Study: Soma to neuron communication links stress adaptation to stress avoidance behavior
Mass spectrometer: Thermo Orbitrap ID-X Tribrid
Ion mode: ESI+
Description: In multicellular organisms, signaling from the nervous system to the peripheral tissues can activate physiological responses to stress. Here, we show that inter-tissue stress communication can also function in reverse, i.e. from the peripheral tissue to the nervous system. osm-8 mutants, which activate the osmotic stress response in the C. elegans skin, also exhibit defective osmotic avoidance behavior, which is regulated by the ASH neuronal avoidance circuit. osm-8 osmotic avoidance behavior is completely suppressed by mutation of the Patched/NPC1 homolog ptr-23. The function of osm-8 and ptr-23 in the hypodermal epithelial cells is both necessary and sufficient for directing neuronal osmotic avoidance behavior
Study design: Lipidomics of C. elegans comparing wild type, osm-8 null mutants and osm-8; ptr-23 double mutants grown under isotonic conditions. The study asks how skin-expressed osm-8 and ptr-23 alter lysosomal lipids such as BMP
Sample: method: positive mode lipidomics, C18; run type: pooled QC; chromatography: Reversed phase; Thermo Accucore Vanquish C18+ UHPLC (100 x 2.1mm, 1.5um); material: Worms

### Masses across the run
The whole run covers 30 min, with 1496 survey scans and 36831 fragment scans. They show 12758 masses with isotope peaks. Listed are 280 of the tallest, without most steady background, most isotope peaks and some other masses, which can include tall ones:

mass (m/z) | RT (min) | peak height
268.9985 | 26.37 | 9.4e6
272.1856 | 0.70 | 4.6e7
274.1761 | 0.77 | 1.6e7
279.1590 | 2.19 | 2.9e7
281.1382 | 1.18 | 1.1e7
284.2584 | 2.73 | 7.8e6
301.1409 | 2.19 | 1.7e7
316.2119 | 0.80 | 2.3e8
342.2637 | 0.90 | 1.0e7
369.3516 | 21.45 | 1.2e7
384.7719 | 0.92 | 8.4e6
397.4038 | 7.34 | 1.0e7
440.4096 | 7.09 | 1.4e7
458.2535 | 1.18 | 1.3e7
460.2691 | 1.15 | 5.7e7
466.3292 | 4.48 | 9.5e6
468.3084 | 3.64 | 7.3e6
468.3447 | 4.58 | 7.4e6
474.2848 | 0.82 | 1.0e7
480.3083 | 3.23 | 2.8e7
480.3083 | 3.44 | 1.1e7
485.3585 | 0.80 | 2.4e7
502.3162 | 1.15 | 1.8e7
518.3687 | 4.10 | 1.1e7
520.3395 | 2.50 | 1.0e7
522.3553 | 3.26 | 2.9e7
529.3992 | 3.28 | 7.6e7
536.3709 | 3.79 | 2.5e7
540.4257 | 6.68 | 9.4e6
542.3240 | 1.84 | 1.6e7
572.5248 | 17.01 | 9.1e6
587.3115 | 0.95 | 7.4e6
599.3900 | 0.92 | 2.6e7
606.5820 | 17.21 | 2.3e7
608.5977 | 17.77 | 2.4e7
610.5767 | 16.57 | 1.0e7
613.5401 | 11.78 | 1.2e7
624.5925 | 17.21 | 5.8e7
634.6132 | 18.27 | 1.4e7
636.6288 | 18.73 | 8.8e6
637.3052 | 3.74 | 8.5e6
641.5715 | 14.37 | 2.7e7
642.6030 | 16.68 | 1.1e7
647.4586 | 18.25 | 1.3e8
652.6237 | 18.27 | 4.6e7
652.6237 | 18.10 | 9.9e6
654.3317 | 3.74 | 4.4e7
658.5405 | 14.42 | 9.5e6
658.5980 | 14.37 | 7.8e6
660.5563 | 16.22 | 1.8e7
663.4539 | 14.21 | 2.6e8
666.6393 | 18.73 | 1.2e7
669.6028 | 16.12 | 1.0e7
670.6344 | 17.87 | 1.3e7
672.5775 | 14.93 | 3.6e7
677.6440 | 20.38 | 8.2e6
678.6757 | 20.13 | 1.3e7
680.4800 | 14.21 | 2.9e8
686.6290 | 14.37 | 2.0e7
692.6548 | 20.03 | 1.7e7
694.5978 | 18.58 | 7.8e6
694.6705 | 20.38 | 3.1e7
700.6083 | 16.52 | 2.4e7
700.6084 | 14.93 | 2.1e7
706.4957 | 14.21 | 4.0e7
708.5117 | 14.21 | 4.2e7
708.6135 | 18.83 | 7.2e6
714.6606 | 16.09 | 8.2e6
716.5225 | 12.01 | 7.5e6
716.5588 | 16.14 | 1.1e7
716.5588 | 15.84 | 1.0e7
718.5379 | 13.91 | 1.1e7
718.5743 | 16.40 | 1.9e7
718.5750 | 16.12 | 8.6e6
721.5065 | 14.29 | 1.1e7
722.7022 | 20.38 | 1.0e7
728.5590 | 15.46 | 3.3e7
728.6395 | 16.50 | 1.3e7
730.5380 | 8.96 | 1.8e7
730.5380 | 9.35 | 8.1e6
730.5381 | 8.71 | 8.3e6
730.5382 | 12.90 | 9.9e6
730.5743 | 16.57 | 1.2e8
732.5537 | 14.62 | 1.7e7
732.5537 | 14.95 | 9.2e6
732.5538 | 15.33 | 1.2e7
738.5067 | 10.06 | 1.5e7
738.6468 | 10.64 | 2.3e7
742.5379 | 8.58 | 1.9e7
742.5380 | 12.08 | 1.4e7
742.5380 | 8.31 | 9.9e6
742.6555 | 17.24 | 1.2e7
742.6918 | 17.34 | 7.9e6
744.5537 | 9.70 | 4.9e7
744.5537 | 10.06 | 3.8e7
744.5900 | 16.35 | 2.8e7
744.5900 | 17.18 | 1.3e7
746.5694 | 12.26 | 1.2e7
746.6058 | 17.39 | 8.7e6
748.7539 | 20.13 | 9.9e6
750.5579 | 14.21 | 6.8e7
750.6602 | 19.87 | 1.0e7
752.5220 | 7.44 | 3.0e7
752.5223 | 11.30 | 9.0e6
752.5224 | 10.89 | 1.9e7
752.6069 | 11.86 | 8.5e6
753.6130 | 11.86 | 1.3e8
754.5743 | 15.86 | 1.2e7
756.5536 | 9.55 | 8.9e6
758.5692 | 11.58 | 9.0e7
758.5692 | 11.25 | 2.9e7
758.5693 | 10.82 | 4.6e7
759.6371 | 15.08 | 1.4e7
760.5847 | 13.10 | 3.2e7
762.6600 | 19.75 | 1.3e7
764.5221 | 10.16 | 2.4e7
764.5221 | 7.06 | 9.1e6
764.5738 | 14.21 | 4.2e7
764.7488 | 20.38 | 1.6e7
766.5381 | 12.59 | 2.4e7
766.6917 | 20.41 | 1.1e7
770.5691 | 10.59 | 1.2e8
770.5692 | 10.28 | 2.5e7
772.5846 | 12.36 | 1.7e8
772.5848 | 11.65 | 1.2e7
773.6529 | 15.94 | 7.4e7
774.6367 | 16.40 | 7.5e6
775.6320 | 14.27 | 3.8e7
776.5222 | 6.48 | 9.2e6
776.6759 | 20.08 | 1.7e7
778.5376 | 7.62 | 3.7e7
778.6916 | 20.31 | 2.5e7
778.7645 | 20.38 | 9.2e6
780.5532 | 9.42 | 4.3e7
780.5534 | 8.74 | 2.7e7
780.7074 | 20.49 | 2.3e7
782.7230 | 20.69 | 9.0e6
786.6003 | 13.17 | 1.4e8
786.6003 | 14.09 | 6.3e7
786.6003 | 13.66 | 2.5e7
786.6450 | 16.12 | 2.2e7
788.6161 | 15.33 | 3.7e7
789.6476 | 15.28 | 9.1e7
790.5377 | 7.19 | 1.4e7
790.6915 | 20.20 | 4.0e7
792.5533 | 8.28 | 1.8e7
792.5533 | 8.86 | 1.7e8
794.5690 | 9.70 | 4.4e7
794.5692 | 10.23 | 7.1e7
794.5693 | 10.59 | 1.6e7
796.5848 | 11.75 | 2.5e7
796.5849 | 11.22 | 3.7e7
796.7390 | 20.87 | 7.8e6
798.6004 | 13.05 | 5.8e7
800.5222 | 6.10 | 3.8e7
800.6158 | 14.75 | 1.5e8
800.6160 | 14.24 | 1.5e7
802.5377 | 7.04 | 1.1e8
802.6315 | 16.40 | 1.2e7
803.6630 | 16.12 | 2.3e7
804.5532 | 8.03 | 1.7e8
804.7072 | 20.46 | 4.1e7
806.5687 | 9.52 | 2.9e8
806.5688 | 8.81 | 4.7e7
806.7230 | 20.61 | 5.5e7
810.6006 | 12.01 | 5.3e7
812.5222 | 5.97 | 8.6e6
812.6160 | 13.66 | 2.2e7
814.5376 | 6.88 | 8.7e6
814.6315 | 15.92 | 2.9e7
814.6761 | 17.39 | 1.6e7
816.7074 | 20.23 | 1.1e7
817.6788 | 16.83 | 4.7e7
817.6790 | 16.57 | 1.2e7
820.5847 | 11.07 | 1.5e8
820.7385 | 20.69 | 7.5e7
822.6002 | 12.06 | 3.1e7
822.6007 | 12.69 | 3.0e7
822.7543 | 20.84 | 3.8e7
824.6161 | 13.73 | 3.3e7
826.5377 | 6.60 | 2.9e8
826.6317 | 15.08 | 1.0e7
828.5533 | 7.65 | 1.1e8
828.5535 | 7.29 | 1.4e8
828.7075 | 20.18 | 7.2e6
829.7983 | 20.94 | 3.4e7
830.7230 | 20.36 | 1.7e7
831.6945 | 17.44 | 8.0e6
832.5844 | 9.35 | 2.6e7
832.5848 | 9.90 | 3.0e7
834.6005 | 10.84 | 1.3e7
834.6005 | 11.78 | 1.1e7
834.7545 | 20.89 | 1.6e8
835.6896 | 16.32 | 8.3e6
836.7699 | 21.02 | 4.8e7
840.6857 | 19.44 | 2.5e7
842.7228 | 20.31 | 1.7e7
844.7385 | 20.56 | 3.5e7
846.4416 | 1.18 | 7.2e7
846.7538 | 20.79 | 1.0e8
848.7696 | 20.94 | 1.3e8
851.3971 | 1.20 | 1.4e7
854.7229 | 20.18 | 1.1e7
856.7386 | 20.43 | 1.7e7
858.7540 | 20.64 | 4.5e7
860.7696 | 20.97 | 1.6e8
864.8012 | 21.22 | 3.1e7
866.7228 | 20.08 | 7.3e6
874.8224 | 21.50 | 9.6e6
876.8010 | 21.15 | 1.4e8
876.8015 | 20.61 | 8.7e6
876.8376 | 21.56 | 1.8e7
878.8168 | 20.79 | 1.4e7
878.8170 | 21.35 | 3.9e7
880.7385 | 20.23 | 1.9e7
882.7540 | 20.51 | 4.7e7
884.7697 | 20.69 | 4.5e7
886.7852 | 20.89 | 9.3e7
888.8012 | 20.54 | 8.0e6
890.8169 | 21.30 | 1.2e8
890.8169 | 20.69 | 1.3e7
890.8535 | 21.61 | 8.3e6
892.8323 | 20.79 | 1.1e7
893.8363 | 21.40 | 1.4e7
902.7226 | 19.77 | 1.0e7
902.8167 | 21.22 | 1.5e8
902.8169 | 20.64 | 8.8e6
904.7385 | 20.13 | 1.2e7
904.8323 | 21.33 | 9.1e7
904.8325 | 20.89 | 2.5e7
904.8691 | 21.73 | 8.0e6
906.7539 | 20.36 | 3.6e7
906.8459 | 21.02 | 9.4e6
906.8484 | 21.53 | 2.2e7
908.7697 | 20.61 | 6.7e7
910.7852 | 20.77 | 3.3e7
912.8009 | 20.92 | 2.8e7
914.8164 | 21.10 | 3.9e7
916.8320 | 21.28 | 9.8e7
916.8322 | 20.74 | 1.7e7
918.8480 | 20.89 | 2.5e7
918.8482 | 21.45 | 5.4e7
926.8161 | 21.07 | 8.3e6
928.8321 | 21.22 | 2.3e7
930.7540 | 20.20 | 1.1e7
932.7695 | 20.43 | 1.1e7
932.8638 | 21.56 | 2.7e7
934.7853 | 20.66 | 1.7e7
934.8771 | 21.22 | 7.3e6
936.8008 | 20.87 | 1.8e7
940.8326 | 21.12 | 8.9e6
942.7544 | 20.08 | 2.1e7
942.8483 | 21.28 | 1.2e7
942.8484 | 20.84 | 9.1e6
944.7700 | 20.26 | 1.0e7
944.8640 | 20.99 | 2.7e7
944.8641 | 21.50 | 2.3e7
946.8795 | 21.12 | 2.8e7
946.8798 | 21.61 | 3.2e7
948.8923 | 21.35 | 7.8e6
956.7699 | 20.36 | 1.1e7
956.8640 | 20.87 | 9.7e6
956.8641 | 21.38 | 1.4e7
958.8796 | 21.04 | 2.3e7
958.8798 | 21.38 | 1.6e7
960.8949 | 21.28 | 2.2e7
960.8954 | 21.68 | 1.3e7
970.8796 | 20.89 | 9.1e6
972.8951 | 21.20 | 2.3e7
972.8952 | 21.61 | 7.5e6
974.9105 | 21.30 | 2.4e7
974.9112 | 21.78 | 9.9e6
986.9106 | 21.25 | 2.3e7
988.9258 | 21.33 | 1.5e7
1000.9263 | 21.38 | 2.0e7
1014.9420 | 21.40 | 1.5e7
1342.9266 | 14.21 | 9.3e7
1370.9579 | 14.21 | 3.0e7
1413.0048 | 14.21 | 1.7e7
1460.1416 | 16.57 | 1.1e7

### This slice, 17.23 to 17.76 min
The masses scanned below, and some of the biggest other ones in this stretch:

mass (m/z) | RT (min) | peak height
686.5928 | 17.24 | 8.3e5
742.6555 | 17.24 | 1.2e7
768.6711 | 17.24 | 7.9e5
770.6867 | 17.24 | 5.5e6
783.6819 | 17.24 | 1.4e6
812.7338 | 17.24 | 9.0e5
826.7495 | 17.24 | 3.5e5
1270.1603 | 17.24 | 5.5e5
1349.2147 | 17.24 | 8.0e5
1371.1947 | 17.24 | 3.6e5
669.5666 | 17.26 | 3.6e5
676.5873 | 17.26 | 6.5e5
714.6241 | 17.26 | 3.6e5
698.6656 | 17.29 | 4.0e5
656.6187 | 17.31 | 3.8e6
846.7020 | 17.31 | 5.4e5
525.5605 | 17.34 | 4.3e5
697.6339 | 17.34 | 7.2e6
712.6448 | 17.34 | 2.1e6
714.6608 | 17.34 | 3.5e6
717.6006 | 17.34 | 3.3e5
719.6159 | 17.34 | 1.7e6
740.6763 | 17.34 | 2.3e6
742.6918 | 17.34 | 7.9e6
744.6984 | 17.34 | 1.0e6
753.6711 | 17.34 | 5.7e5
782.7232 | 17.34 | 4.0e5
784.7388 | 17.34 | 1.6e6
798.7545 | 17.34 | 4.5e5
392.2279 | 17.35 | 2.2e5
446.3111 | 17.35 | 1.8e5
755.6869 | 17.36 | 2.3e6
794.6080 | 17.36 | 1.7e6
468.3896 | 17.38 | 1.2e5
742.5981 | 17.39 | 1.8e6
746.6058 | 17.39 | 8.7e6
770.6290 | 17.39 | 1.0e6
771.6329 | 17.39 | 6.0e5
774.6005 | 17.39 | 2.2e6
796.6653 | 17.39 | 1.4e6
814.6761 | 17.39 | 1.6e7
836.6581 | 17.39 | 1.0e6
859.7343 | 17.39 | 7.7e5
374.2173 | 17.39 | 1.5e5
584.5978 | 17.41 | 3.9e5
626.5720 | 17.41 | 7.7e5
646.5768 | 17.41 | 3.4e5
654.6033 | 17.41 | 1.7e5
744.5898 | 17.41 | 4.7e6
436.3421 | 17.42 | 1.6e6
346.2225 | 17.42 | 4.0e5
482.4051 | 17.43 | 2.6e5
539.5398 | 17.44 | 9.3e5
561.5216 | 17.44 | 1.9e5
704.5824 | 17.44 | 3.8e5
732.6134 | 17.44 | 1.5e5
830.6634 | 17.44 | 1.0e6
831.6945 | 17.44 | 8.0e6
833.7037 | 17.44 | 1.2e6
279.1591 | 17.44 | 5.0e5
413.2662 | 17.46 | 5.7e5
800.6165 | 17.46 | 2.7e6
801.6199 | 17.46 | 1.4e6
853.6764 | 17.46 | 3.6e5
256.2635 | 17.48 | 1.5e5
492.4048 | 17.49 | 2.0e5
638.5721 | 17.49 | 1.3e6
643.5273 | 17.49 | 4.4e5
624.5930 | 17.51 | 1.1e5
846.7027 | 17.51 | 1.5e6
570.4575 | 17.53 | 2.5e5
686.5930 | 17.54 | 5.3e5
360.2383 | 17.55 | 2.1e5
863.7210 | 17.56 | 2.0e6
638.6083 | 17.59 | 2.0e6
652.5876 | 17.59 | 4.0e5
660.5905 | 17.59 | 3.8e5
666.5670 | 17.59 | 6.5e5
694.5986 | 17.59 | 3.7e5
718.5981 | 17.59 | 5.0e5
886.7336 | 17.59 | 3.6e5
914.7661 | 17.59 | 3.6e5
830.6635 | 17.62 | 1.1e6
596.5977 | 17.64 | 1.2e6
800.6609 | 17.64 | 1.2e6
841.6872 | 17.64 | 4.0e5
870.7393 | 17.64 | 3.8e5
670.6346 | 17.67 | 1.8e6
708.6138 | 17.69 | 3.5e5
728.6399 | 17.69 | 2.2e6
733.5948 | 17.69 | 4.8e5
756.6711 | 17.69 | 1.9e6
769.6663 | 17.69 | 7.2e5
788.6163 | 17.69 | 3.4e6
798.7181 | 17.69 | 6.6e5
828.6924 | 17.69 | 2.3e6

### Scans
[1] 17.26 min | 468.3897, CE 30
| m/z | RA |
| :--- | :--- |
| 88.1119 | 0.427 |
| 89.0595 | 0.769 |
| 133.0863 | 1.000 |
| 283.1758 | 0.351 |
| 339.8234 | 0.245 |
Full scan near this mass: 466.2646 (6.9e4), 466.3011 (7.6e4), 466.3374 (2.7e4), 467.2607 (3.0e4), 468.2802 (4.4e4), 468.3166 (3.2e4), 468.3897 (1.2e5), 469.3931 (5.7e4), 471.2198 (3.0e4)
Tentative composition C24H54NO7+.

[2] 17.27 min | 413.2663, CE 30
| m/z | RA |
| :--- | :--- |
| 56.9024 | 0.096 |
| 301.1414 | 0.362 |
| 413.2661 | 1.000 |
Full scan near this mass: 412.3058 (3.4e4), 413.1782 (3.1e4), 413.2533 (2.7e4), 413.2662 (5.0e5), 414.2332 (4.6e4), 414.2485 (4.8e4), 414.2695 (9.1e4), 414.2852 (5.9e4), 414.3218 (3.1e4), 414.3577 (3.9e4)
Ion C24H38NaO4+, likely [M+Na]+ of C24H38O4; structure open. Class: Benzene and substituted derivatives. A better scan would help confirm this.
Peaks:
m/z 301.1414 C16H22NaO4+
m/z 413.2661 C24H38NaO4+ (precursor)
Ranked candidates for C24H38O4 [M+Na]+:
Dioctyl Phthalate, CCCCCCCCOC(=O)c1ccccc1C(=O)OCCCCCCCC 0.29
Diisooctyl phthalate, CC(C)CCCCCOC(=O)c1ccccc1C(=O)OCCCCCC(C)C 0.06
not listed 0.65

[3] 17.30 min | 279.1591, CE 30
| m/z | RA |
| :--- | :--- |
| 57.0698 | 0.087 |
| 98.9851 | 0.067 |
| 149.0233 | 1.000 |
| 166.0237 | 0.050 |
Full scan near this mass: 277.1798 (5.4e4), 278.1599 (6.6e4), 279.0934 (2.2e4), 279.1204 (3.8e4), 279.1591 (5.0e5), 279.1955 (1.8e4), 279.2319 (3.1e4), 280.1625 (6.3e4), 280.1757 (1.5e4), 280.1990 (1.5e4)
Ion C16H23O4+, likely [M+H]+ of C16H22O4; structure open.
Peaks:
m/z 57.0698 C4H9+
m/z 149.0233 C8H5O3+
Ranked candidates for C16H22O4 [M+H]+:
Dibutyl phthalate, CCCCOC(=O)c1ccccc1C(=O)OCCCC 0.32
Diisobutyl phthalate, CC(C)COC(=O)c1ccccc1C(=O)OCC(C)C 0.18
Octyl hydrogen phthalate, CCCCCCCCOC(=O)c1ccccc1C(=O)O 0.04
not listed 0.46

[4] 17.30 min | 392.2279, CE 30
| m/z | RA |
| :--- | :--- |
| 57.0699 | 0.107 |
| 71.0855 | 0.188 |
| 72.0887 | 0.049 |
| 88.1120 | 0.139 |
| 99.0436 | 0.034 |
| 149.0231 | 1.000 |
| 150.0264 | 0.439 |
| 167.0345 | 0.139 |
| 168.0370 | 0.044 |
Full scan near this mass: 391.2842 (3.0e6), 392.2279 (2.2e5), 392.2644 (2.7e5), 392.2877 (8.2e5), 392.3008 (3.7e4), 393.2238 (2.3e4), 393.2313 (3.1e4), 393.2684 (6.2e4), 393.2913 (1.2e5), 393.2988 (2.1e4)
Tentative composition C18H34NO8+. Another ion of the same compound would help confirm this. The spectrum may be mixed.
Peaks:
m/z 57.0699 C4H9+
m/z 71.0855 C5H11+
m/z 88.1120 C5H14N+
m/z 149.0231 C8H5O3+
m/z 167.0345 C8H7O4+

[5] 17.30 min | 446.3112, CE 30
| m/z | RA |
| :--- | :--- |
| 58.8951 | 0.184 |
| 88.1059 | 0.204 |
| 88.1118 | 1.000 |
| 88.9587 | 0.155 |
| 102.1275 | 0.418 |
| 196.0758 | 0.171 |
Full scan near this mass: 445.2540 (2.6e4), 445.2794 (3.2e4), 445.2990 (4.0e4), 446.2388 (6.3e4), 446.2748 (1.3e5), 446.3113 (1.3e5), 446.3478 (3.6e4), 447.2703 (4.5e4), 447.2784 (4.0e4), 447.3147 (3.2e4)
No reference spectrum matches. Ranked ion formulas (unconfirmed): C23H44NO7+, score 0.69. Under C23H44NO7+: peaks explained: 196.0758 C13H10NO+, 102.1275 C6H16N+, 88.1118 C5H14N+. The spectrum may be mixed.

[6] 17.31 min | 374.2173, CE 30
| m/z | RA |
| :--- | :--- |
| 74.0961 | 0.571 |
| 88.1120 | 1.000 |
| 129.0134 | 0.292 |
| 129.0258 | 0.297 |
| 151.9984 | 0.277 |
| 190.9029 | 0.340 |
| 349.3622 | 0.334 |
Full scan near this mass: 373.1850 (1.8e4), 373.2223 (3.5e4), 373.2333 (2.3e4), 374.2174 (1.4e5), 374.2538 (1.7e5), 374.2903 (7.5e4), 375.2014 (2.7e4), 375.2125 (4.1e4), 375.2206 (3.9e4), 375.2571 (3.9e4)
Tentative composition C18H32NO7+. A better scan would help confirm this. The spectrum may be mixed.
Peaks:
m/z 74.0961 C4H12N+
m/z 88.1120 C5H14N+

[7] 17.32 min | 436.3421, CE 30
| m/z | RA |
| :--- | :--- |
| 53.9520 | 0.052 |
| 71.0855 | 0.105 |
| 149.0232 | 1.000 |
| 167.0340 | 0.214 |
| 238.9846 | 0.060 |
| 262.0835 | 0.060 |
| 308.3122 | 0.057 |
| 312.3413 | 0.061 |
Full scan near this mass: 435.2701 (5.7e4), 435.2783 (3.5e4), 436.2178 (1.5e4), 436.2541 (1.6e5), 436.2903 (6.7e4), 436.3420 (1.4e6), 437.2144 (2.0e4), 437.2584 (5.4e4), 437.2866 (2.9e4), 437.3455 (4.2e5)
Ion C26H46NO4+, likely [M+NH4]+ of C26H42O4; structure open.
Peaks:
m/z 71.0855 C5H11+
m/z 149.0232 C8H5O3+
m/z 167.0340 C8H7O4+
Ranked candidates for C26H42O4 [M+NH4]+:
Dinonyl phthalate, CCCCCCCCCOC(=O)c1ccccc1C(=O)OCCCCCCCCC 0.11
Octyl decyl phthalate, CCCCCCCCCCOC(=O)c1ccccc1C(=O)OCCCCCCCC 0.05
1-O-heptyl 2-O-undecyl benzene-1,2-dicarboxylate, CCCCCCCCCCCOC(=O)c1ccccc1C(=O)OCCCCCCC 0.04
bis(2-ethylheptyl) benzene-1,2-dicarboxylate, CCCCCC(CC)COC(=O)c1ccccc1C(=O)OCC(CC)CCCCC 0.03
not listed 0.77

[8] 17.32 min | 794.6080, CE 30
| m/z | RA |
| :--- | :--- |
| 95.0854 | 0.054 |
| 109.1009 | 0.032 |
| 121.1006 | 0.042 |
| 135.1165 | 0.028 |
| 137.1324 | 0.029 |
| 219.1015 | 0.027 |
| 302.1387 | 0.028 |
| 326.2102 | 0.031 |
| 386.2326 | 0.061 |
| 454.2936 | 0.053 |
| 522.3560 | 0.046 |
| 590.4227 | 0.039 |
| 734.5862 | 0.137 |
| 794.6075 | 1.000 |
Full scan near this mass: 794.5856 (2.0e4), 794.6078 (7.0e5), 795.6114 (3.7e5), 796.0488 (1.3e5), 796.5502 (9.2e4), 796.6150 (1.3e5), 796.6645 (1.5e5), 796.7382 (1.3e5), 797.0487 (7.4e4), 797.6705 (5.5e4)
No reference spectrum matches. Formula: undetermined. Mass differences fit C2H4O2 to 734.5862. Fragments with one fitting formula: 137.1324 C10H17+, 135.1165 C10H15+, 121.1006 C9H13+, 109.1009 C8H13+, 95.0854 C7H11+.

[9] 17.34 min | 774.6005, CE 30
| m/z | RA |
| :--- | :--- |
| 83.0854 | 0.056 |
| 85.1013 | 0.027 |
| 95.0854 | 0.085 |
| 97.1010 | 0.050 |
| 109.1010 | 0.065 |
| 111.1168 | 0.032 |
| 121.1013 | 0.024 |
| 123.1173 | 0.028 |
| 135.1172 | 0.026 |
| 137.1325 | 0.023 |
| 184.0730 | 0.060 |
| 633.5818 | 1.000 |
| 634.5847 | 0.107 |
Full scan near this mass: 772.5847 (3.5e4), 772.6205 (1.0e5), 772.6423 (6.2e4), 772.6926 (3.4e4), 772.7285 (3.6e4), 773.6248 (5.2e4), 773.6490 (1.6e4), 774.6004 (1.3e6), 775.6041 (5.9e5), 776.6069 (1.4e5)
Ion formula C43H85NO8P+; adduct and structure open. Class: Glycerophospholipids.
Peaks:
m/z 83.0854 C6H11+
m/z 95.0854 C7H11+
m/z 97.1010 C7H13+
m/z 109.1010 C8H13+
m/z 184.0730 C5H15NO4P+
m/z 633.5818 C41H77O4+

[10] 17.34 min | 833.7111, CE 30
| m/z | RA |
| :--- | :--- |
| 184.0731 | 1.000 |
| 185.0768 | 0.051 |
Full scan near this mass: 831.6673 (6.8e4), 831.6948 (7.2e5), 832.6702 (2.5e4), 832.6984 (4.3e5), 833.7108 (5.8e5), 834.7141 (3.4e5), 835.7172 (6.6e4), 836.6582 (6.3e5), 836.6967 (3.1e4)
Ion C47H98N2O7P+, likely [M+H]+ of C47H97N2O7P; structure open.
Peaks:
m/z 184.0731 C5H15NO4P+

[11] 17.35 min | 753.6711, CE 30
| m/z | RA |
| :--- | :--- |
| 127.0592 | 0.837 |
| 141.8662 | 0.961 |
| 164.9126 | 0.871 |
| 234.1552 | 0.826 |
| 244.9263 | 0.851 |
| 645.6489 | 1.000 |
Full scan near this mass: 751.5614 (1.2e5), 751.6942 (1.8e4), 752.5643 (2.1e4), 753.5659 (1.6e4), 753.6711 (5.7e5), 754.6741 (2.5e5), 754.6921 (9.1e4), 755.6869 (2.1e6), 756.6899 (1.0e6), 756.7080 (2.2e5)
Tentative composition C45H89N2O6+. Another ion of the same compound would help confirm this. Some main peaks are unassigned, so the spectrum may be mixed.

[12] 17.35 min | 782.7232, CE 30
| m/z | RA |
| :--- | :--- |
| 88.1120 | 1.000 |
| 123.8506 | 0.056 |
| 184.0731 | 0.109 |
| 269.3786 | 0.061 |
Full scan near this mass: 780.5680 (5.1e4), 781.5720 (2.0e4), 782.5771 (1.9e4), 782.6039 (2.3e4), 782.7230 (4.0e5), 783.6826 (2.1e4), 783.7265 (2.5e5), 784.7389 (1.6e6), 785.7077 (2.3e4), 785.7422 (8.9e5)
Ion formula C48H96NO6+; adduct and structure open.
Peaks:
m/z 88.1120 C5H14N+

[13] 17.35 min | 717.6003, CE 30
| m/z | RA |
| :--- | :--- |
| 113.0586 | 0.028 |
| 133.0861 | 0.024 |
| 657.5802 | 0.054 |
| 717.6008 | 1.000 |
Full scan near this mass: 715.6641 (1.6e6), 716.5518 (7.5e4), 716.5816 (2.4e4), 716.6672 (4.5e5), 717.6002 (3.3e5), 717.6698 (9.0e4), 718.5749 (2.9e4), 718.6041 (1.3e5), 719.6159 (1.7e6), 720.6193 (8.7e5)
Tentative composition C43H82NaO6+.
Peaks:
m/z 113.0586 C6H9O2+
m/z 657.5802 C43H77O4+
m/z 717.6008 C43H82NaO6+ (precursor)

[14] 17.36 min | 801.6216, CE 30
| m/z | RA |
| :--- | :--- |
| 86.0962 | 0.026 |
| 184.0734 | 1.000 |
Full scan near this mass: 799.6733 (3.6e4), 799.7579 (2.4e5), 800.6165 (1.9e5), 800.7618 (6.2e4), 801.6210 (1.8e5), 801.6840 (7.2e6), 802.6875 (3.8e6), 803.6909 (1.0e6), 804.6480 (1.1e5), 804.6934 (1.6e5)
Tentative composition C45H87NO8P+. The spectrum may be mixed.

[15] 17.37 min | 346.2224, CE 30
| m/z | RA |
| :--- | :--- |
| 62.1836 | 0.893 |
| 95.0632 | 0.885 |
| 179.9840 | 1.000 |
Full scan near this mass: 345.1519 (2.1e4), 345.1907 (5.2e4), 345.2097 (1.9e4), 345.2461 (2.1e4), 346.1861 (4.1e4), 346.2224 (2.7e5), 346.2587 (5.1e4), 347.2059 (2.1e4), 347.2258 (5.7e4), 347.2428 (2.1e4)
Tentative composition C17H32NO6+. A better scan would help confirm this. Some main peaks are unassigned, so the spectrum may be mixed.

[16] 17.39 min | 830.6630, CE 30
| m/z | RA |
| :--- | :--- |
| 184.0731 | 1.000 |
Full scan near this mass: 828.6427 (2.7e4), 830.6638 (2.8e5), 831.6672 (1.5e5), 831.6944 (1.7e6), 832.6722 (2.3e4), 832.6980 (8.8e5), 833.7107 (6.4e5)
Lipid PC 39:1 (C47H92NO8P, [M+H]+); chains and positions are not fixed.
Peaks:
m/z 184.0731 C5H15NO4P+

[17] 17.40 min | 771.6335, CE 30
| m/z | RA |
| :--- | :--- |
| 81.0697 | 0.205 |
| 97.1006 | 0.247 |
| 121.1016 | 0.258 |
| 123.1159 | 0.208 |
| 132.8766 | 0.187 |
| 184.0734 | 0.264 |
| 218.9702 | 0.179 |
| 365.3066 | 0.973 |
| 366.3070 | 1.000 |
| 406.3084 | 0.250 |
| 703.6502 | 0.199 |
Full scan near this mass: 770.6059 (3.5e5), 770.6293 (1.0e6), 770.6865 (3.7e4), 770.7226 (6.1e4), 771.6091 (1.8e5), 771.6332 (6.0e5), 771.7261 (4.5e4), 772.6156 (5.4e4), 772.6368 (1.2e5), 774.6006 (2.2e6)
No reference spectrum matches. Formula: undetermined. Fragments with one fitting formula: 97.1006 C7H13+, 81.0697 C6H9+.

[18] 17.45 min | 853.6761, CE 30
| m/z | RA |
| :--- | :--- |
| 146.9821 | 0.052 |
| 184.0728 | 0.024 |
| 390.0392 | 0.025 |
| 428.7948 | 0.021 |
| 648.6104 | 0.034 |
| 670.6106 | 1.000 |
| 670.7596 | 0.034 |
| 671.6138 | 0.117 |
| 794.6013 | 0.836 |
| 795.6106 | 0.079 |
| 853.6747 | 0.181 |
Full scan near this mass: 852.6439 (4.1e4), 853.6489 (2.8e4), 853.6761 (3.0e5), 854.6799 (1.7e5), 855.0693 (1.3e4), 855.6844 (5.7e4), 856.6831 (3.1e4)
Lipid SM 42:1;O3 (C47H95N2O7P, [M+Na]+); chains and positions are not fixed.
Peaks:
m/z 146.9821 C2H5NaO4P+
m/z 794.6013 C44H86NNaO7P+ loss of C3H9N
m/z 853.6747 C47H95N2NaO7P+ (precursor)

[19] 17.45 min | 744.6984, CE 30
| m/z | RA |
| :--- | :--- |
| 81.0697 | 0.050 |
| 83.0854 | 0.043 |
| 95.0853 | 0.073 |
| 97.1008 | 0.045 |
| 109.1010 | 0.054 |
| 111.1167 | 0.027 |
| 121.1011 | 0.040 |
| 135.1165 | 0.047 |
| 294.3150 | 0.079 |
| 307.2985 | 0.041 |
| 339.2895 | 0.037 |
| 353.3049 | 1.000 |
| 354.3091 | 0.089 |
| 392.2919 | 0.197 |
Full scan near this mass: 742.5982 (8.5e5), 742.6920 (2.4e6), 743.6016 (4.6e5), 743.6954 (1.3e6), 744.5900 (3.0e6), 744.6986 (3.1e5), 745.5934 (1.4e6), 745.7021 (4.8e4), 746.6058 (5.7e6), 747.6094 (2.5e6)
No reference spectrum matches. Ranked ion formulas (unconfirmed): C45H95NO4P+, score 0.18. Fragments with one fitting formula: 109.1010 C8H13+, 95.0853 C7H11+, 81.0697 C6H9+. The spectrum may be mixed.

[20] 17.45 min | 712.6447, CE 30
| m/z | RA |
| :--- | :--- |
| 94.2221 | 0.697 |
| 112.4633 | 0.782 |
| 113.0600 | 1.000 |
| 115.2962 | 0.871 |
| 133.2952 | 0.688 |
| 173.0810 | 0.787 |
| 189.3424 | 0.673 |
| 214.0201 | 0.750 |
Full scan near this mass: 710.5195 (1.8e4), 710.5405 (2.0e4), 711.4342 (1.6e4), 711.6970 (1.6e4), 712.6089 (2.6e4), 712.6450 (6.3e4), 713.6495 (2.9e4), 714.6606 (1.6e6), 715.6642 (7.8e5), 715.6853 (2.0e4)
Tentative composition C43H86NO6+.

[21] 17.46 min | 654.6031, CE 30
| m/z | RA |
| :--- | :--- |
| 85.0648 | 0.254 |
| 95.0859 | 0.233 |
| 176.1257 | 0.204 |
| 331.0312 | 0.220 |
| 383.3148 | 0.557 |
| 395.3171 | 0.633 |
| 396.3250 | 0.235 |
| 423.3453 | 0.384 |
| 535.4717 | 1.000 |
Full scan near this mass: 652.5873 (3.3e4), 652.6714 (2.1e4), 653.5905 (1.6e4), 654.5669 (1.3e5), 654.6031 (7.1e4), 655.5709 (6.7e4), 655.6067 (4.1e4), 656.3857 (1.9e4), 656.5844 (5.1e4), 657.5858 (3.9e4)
Tentative composition C40H80NO5+. Some main peaks are unassigned, so the spectrum may be mixed. The spectrum may be mixed.

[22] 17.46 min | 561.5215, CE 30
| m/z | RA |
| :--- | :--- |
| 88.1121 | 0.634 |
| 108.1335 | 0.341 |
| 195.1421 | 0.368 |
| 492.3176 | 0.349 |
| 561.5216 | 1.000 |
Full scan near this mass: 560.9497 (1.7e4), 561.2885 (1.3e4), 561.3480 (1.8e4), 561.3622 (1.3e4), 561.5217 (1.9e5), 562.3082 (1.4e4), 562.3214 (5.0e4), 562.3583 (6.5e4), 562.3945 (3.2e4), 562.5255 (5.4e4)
Tentative composition C35H70NaO3+. Another ion of the same compound would help confirm this. Some main peaks are unassigned, so the spectrum may be mixed.

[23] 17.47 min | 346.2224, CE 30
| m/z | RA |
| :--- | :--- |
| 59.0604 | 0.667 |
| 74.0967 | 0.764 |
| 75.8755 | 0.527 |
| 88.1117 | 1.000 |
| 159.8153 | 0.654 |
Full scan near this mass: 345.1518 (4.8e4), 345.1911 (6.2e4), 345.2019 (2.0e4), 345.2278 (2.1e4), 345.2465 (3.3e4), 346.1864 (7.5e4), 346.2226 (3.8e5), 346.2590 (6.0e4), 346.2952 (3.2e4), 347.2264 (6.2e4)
Tentative composition C17H32NO6+. A better scan would help confirm this. Some main peaks are unassigned, so the spectrum may be mixed.

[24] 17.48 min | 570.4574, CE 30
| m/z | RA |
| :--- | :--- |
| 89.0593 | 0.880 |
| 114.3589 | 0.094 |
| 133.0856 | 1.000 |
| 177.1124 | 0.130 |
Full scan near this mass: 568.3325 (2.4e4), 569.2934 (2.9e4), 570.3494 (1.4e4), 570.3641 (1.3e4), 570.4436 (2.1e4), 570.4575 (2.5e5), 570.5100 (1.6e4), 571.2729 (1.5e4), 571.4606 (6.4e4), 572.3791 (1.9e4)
Ion C29H64NO9+, likely [M+NH4]+ of C29H60O9; structure open. Class: Organooxygen compounds.
Peaks:
m/z 89.0593 C4H9O2+
m/z 133.0856 C6H13O3+
m/z 177.1124 C8H17O4+
Ranked candidates for C29H60O9 [M+NH4]+:
CCCCCCCCCCCC(C)OCCOCCOCCOCCOCCOCCOCCOCCO 0.26
CCCCCCCCCCCCCOCCOCCOCCOCCOCCOCCOCCOCCO 0.14
CCCCCCCCCCC(CC)OCCOCCOCCOCCOCCOCCOCCOCCO (in silico) 0.04
CCCCCCC(CCCCCC)OCCOCCOCCOCCOCCOCCOCCOCCO (in silico) 0.03
not listed 0.53

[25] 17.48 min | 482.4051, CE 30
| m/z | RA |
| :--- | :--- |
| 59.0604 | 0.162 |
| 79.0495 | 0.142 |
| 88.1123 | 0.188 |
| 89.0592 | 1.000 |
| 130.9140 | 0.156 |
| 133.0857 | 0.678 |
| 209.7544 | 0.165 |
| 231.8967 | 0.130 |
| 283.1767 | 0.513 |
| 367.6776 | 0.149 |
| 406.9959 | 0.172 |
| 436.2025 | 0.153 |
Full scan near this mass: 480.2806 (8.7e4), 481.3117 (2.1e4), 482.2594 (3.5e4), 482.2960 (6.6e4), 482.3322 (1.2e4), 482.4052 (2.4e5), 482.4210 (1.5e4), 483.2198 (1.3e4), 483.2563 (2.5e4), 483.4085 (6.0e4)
Ion C25H56NO7+, likely [M+NH4]+ of C25H52O7; structure open. Class: Organooxygen compounds. A better scan would help confirm this.
Ranked candidates for C25H52O7 [M+NH4]+:
CCCCCCCCCCCCCOCCOCCOCCOCCOCCOCCO 0.22
CCCCCCCCCCCC(C)OCCOCCOCCOCCOCCOCCO (in silico) 0.06
not listed 0.72

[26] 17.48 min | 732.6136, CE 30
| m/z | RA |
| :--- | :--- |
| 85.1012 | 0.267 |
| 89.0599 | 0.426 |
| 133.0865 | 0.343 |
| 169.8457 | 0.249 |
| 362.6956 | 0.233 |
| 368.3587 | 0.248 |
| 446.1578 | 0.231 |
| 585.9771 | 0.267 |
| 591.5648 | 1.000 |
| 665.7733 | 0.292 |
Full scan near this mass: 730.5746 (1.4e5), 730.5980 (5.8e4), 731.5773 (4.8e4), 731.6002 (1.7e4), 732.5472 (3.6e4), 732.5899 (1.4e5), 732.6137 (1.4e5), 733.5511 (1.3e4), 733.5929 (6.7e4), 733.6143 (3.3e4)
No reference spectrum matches. Formula: undetermined. Fragments with one fitting formula: 89.0599 C4H9O2+, 85.1012 C6H13+. The spectrum may be mixed.

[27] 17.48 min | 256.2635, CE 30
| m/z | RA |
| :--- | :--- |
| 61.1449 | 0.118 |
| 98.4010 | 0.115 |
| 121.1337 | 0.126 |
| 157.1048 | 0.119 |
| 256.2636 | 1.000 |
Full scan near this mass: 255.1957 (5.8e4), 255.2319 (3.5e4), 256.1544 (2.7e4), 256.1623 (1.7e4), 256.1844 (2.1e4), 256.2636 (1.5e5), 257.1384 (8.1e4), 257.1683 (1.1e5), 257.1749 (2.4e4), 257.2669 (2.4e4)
Tentative composition C16H34NO+. May be an in-source fragment.

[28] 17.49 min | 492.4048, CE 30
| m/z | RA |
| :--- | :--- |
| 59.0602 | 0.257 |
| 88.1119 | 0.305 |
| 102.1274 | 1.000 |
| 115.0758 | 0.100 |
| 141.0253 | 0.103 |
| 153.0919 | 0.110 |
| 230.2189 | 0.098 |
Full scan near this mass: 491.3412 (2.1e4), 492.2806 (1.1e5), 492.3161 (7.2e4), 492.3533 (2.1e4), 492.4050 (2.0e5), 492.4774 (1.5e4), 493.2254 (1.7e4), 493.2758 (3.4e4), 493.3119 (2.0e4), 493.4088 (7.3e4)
Tentative composition C30H54NO4+. The spectrum may be mixed.
Peaks:
m/z 88.1119 C5H14N+
m/z 102.1274 C6H16N+
m/z 115.0758 C6H11O2+

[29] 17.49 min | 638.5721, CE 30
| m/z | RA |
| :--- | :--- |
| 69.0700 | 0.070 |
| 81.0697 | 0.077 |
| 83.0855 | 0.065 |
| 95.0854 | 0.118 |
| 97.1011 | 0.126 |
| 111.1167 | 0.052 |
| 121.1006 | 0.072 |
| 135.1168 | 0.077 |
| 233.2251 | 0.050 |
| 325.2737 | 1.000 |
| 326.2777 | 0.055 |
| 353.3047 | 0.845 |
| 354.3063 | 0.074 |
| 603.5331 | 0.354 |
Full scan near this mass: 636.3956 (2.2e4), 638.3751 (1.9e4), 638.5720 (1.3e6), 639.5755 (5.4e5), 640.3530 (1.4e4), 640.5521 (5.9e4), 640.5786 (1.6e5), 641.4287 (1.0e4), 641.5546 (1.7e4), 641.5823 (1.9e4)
The fragments point to diacylglycerol: DG 17:1_19:1, C39H72O5, [M+NH4]+.
Peaks:
m/z 69.0700 C5H9+
m/z 81.0697 C6H9+
m/z 83.0855 C6H11+
m/z 95.0854 C7H11+
m/z 97.1011 C7H13+
m/z 111.1167 C8H15+
m/z 121.1006 C9H13+
m/z 135.1168 C10H15+
m/z 233.2251 C17H29+
m/z 325.2737 C20H37O3+
m/z 353.3047 C22H41O3+
m/z 603.5331 C39H71O4+ loss of H2O + NH3

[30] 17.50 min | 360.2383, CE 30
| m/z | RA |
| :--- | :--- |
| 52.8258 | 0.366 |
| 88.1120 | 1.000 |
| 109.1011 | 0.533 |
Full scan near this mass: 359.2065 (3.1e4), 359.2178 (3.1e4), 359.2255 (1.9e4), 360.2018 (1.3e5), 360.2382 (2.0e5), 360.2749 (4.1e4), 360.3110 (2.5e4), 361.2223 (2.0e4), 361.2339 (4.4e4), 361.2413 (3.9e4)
Tentative composition C18H34NO6+. Another ion of the same compound would help confirm this. The spectrum may be mixed.
Peaks:
m/z 88.1120 C5H14N+
m/z 109.1011 C8H13+

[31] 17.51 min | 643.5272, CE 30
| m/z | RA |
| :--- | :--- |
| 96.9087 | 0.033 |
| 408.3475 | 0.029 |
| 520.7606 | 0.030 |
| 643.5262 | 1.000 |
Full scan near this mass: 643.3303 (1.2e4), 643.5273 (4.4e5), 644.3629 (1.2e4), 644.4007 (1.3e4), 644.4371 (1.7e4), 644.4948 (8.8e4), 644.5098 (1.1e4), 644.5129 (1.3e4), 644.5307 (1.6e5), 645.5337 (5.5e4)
Appears at about the same time as scan 29, and the two masses fit one molecule, C39H72O5, as [M+NH4]+ there and [M+Na]+ here. That would make the ion C39H72NaO5+.

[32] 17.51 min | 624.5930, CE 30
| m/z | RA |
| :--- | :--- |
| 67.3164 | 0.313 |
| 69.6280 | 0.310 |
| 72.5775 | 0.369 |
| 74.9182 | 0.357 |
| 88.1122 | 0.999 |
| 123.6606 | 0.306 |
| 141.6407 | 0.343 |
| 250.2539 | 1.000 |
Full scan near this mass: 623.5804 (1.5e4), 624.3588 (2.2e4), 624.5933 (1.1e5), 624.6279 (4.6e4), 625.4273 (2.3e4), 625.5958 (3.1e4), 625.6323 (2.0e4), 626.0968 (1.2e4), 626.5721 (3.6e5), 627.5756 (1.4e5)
Ion formula C39H78NO4+; adduct and structure open. A better scan would help confirm this. Some main peaks are unassigned, so the spectrum may be mixed.

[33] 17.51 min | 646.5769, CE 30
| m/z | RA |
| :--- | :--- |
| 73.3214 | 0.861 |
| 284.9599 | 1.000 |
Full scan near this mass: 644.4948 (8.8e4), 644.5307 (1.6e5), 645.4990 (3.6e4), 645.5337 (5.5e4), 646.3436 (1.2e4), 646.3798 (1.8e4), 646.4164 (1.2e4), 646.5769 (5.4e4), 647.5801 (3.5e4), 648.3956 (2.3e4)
Tentative composition C41H76NO4+. A better scan would help confirm this. Some main peaks are unassigned, so the spectrum may be mixed.

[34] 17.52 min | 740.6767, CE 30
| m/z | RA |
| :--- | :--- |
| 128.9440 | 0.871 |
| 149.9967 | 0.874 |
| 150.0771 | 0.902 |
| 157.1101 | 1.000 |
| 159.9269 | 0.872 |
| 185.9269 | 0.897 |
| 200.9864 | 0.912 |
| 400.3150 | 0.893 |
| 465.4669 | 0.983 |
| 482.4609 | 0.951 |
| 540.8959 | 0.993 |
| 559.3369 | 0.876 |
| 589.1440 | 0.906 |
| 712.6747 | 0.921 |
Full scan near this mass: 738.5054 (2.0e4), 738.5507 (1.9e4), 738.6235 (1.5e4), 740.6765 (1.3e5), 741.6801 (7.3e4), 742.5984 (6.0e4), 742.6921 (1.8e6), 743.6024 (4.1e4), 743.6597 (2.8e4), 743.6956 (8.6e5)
Tentative composition C45H90NO6+. Some main peaks are unassigned, so the spectrum may be mixed.

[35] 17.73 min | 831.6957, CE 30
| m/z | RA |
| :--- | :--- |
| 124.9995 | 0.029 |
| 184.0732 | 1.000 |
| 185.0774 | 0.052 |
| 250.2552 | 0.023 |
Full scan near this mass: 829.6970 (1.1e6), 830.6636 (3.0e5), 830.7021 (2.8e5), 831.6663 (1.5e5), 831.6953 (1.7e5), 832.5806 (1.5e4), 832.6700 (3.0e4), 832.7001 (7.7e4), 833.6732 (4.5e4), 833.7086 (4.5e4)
This mass peaks at the same time as that of scan 18, and together they fit one molecule, C47H95N2O7P, as [M+Na]+ there and [M+H]+ here. Tentatively the lipid SM 42:1;O3 (C47H95N2O7P, [M+H]+). A better scan would help confirm this.
Peaks:
m/z 184.0732 C5H15NO4P+

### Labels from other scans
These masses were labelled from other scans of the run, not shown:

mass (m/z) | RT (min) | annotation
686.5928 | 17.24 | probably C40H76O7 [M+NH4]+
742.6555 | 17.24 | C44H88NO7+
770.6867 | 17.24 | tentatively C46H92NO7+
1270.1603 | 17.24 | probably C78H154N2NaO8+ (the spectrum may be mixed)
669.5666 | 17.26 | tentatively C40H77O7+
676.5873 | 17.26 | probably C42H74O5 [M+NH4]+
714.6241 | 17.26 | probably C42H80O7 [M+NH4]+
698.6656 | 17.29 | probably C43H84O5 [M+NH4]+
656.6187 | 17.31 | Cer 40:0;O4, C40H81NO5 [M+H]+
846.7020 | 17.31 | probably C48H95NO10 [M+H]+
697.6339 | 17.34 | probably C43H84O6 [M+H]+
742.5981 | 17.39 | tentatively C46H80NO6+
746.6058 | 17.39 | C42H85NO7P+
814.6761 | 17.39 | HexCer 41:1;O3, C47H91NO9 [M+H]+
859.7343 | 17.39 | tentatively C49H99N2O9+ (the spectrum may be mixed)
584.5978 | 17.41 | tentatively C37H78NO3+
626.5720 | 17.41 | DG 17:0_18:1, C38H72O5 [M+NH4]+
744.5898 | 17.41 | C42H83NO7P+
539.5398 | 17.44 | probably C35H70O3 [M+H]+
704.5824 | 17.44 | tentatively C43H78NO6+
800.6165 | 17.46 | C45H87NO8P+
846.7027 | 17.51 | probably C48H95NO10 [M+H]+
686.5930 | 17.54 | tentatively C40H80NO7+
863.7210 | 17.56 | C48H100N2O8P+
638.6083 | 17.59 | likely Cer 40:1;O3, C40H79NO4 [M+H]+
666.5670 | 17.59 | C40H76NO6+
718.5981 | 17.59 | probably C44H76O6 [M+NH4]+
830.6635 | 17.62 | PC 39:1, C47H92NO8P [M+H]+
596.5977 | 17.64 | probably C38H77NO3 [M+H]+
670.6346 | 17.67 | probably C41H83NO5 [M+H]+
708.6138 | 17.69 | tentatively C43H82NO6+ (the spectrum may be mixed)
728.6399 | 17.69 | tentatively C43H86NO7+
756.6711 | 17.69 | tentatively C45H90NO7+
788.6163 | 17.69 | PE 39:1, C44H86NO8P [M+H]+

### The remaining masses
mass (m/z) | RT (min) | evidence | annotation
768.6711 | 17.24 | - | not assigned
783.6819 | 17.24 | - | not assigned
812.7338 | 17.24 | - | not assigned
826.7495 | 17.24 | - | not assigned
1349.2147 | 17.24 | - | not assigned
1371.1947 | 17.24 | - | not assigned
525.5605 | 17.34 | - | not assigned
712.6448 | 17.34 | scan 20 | tentatively C43H86NO6+
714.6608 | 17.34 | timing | probably [M+NH4]+ of the molecule that gives 697.6339 (C43H84O6)
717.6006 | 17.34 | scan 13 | tentatively C43H82NaO6+
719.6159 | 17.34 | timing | probably [M+Na]+ of the molecule that gives 697.6339 (C43H84O6)
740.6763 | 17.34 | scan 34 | tentatively C45H90NO6+ (the spectrum may be mixed)
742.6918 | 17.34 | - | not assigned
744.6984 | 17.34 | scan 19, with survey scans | probably an isotope peak of 742.6918
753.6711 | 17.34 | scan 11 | tentatively C45H89N2O6+ (the spectrum may be mixed)
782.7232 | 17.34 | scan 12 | C48H96NO6+
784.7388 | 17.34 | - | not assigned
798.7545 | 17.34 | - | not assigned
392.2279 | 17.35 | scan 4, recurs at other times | tentatively C18H34NO8+ (the spectrum may be mixed) (perhaps background, or a peak's tail)
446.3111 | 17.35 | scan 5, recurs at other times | not assigned (perhaps background, or a peak's tail)
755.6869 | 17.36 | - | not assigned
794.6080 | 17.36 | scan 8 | not assigned
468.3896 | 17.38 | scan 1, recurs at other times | tentatively C24H54NO7+ (perhaps background, or a peak's tail)
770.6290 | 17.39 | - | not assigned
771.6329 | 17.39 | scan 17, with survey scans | probably an isotope peak of 770.6290
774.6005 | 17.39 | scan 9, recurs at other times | C43H85NO8P+ (perhaps background, or a peak's tail)
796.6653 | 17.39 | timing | probably [M+H-H2O]+ of the molecule that gives 814.6761 (HexCer 41:1;O3)
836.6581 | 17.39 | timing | probably [M+Na]+ of the molecule that gives 814.6761 (HexCer 41:1;O3)
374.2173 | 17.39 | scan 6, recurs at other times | tentatively C18H32NO7+ (the spectrum may be mixed) (perhaps background, or a peak's tail)
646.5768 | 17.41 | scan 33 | tentatively C41H76NO4+ (the spectrum may be mixed)
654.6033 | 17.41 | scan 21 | tentatively C40H80NO5+ (the spectrum may be mixed)
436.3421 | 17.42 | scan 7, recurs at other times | probably C26H42O4 [M+NH4]+ (perhaps background, or a peak's tail)
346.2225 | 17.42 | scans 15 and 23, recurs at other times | tentatively C17H32NO6+ (the spectrum may be mixed) (perhaps background, or a peak's tail)
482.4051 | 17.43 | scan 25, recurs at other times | probably C25H52O7 [M+NH4]+ (perhaps background, or a peak's tail)
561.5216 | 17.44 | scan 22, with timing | probably [M+Na]+ of the molecule that gives 539.5398 (C35H70O3)
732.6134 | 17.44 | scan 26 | not assigned
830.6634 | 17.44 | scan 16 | PC 39:1, C47H92NO8P [M+H]+
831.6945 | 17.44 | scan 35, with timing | probably [M+H]+ of the molecule that gives 853.6764 (SM 42:1;O3)
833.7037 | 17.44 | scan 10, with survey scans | probably an isotope peak of 831.6945, and not the ion that its scan alone suggests
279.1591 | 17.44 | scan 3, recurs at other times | probably C16H22O4 [M+H]+ (perhaps background, or a peak's tail)
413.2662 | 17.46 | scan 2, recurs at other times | probably C24H38O4 [M+Na]+ (perhaps background, or a peak's tail)
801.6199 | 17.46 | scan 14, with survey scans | probably an isotope peak of 800.6165
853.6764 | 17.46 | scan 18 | SM 42:1;O3, C47H95N2O7P [M+Na]+
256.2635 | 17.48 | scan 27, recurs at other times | tentatively C16H34NO+ (perhaps background, or a peak's tail)
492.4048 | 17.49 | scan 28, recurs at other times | tentatively C30H54NO4+ (the spectrum may be mixed) (perhaps background, or a peak's tail)
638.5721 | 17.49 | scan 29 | DG 17:1_19:1, C39H72O5 [M+NH4]+
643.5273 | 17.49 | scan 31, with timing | probably [M+Na]+ of the molecule that gives 638.5721 (DG 17:1_19:1)
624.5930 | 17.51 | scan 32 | probably C39H78NO4+ (the spectrum may be mixed)
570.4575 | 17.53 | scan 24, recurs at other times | probably C29H60O9 [M+NH4]+ (perhaps background, or a peak's tail)
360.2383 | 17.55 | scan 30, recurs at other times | tentatively C18H34NO6+ (the spectrum may be mixed) (perhaps background, or a peak's tail)
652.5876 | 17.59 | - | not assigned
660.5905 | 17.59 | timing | probably [M+Na]+ of the molecule that gives 638.6083 (likely Cer 40:1;O3)
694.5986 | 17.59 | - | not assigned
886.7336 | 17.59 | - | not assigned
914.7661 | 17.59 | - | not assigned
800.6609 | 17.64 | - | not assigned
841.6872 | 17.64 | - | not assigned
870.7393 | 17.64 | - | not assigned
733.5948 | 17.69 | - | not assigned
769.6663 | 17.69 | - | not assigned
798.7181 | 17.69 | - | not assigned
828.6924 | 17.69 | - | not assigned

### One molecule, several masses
- At 17.34 min, 3 masses probably come from one molecule, C43H84O6: 697.6339 [M+H]+, 719.6159 [M+Na]+ and 714.6608 [M+NH4]+.
- At 17.39 min, 3 masses probably come from one molecule, HexCer 41:1;O3 (C47H91NO9): 814.6761 [M+H]+, 836.6581 [M+Na]+ and 796.6653 [M+H-H2O]+.
- At 17.44 min, 2 masses probably come from one molecule, C35H70O3: 539.5398 [M+H]+ and 561.5216 [M+Na]+.
- At 17.46 min, 2 masses probably come from one molecule, SM 42:1;O3 (C47H95N2O7P): 853.6764 [M+Na]+ and 831.6945 [M+H]+.
- At 17.49 min, 2 masses probably come from one molecule, DG 17:1_19:1 (C39H72O5): 638.5721 [M+NH4]+ and 643.5273 [M+Na]+.
- At 17.59 min, 2 masses probably come from one molecule, likely Cer 40:1;O3 (C40H79NO4): 638.6083 [M+H]+ and 660.5905 [M+Na]+.